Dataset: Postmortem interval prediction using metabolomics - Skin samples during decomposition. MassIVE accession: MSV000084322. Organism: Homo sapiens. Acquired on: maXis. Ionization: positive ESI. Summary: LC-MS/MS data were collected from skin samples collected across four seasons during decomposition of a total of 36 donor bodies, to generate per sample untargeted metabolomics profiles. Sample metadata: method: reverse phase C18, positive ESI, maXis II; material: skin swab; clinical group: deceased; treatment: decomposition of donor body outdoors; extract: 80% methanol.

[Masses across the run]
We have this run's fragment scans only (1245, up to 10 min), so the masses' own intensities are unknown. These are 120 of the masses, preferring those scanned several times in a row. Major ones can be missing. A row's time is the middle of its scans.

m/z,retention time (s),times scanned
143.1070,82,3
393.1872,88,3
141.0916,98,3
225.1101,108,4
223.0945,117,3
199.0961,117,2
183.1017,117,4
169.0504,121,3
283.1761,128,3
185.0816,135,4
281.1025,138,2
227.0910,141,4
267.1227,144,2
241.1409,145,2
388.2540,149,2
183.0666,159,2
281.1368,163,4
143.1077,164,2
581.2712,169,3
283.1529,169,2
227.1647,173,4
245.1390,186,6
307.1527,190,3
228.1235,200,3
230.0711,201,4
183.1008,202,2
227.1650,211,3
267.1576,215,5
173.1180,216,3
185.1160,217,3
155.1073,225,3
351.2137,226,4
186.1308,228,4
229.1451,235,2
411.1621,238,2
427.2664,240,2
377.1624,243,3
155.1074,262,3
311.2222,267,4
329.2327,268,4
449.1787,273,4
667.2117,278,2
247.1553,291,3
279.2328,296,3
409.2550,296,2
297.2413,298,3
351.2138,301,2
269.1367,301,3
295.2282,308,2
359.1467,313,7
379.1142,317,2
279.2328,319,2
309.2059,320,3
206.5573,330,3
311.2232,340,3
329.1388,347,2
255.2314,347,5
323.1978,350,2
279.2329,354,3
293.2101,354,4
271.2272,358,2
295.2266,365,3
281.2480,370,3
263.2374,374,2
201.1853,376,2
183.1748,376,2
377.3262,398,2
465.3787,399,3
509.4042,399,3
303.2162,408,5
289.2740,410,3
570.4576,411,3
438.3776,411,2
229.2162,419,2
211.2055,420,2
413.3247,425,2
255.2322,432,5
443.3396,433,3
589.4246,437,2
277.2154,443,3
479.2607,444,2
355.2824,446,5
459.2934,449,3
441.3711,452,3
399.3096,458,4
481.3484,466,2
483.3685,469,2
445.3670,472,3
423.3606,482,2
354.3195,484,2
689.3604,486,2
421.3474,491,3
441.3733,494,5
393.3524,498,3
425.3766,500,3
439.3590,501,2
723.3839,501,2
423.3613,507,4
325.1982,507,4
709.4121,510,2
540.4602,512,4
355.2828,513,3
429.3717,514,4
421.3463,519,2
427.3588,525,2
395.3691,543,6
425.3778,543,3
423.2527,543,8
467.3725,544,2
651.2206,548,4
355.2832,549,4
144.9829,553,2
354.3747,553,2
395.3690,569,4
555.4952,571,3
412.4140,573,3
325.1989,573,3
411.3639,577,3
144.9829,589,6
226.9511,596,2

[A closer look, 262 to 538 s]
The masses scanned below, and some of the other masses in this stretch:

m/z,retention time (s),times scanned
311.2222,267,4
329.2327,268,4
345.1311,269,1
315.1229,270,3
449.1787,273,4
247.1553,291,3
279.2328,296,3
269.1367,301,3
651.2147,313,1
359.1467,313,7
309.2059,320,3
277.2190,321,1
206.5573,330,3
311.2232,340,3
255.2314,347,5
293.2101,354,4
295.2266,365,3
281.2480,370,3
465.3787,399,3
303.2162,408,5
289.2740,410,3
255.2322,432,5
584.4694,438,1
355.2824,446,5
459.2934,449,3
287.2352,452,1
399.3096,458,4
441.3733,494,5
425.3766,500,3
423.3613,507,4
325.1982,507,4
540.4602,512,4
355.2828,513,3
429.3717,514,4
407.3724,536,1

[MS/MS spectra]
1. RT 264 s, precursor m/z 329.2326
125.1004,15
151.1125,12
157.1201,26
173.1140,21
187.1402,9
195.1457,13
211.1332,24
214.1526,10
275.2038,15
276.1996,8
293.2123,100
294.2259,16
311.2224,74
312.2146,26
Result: Ion formula probably C18H33O5+.
Peak assignments: 151.1125: C10H15O+ | 211.1332: C12H19O3+ | 275.2038: C18H27O2+ loss of 3 H2O | 293.2123: C18H29O3+ loss of 2 H2O | 311.2224: C18H31O4+ loss of H2O

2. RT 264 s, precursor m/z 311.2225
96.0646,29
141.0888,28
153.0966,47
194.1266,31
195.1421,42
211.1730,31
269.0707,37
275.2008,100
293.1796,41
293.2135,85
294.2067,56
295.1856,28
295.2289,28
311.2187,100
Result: Ion formula probably C18H31O4+. Much of the strong signal is not assigned to this ion.

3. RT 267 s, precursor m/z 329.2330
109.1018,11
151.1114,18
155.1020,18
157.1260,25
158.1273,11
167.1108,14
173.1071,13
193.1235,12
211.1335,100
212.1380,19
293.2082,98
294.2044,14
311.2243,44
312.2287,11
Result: Ion formula probably C18H33O5+.
Peak assignments: 109.1018: C8H13+ | 151.1114: C10H15O+ | 211.1335: C12H19O3+ | 293.2082: C18H29O3+ loss of 2 H2O | 311.2243: C18H31O4+ loss of H2O

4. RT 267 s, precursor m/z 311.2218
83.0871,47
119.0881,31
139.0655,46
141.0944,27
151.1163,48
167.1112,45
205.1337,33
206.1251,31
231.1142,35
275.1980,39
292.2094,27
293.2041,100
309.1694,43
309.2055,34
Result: By mass alone: 83.0871 C6H11+. No formula scored well. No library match.

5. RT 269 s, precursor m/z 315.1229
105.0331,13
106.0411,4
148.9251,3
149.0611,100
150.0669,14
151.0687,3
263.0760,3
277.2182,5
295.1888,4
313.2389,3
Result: [M+H]+ of C18H18O5, probably Diethylene glycol dibenzoate, O=C(OCCOCCOC(=O)c1ccccc1)c1ccccc1. This scan alone may not settle the call.
Peak assignments: 105.0331: C7H5O+ benzoyl | 149.0611: C9H9O2+
Structure candidates for C18H18O5 [M+H]+, most likely first: Diethylene glycol dibenzoate, O=C(OCCOCCOC(=O)c1ccccc1)c1ccccc1 (0.87) | other (0.13)

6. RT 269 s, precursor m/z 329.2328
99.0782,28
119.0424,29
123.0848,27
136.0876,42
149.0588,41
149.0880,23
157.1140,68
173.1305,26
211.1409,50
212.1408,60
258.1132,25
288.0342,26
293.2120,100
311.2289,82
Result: The ion is C18H33O5+. This scan alone may not settle the call. Much of the strong signal is not assigned to this ion.

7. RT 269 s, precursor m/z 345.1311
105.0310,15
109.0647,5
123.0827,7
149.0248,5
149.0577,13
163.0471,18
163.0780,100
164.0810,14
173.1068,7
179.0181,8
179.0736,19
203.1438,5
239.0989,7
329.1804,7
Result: Ion formula probably C19H21O6+. Much of the strong signal is not assigned to this ion.

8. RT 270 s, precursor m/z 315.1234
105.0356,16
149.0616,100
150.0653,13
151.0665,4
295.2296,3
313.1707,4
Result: [M+H]+ of C18H18O5, probably Diethylene glycol dibenzoate, O=C(OCCOCCOC(=O)c1ccccc1)c1ccccc1. This scan alone may not settle the call.
Peak assignments: 149.0616: C9H9O2+
Structure candidates for C18H18O5 [M+H]+, most likely first: Diethylene glycol dibenzoate, O=C(OCCOCCOC(=O)c1ccccc1)c1ccccc1 (0.87) | other (0.13)

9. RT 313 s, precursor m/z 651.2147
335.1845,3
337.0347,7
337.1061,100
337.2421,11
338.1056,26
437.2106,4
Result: Ion formula probably C36H36NaO10+. This scan alone may not settle the call.

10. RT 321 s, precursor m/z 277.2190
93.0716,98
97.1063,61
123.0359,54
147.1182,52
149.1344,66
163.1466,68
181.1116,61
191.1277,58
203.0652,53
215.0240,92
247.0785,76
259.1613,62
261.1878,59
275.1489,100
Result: By mass alone: 149.1344 C11H17+, 93.0716 C7H9+. No formula scored well. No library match.

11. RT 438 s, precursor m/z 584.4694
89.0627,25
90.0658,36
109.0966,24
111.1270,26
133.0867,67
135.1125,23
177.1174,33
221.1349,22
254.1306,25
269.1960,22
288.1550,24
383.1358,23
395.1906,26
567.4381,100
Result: Ion formula probably C30H66NO9+. This spectrum alone may not be enough to confirm it. Much of the strong signal is not assigned to this ion.

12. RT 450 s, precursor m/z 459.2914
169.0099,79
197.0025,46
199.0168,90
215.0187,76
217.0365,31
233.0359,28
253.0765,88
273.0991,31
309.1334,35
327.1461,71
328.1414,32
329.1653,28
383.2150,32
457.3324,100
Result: Ion formula probably C24H43O8+. This scan alone may not settle the call. Much of the strong signal is not assigned to this ion.

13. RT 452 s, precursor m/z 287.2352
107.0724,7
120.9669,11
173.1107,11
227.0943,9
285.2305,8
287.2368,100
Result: Ion formula probably C20H31O+. This scan alone may not settle the call.

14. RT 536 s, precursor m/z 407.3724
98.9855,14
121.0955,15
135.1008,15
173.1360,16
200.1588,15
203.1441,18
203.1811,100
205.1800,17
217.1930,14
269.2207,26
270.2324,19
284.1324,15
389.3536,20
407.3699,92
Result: By mass alone: 135.1008 C6H15O3+, 121.0955 C4H13N2O2+. No formula scored well. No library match.

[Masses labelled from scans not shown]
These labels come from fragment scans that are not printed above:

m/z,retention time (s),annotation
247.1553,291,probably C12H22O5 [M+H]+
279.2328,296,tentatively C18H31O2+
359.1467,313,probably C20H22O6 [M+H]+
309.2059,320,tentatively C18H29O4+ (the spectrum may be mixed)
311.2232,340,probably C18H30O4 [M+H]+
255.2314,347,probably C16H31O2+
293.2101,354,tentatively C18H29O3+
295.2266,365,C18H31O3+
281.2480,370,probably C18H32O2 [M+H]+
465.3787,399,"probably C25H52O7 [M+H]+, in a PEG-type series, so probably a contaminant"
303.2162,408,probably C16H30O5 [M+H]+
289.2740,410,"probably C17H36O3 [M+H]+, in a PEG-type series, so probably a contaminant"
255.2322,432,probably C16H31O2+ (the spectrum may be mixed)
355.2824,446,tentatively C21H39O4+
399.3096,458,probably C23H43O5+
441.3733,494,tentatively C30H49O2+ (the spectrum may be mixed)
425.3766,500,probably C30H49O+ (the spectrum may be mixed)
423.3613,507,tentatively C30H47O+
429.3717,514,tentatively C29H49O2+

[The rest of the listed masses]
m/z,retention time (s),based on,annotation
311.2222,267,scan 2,tentatively C18H31O4+ (the spectrum may be mixed)
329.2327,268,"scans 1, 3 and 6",tentatively C18H33O5+
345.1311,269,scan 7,tentatively C19H21O6+ (the spectrum may be mixed)
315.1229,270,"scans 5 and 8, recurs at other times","likely Diethylene glycol dibenzoate, C18H18O5 [M+H]+, usually a lab contaminant (perhaps background, or a peak's tail)"
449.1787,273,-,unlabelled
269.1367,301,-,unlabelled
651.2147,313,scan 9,tentatively C36H36NaO10+
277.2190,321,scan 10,unlabelled
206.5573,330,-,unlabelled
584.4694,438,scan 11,tentatively C30H66NO9+ (the spectrum may be mixed)
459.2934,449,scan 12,tentatively C24H43O8+ (the spectrum may be mixed)
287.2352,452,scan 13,tentatively C20H31O+
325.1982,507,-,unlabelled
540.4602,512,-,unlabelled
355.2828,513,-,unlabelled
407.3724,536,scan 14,unlabelled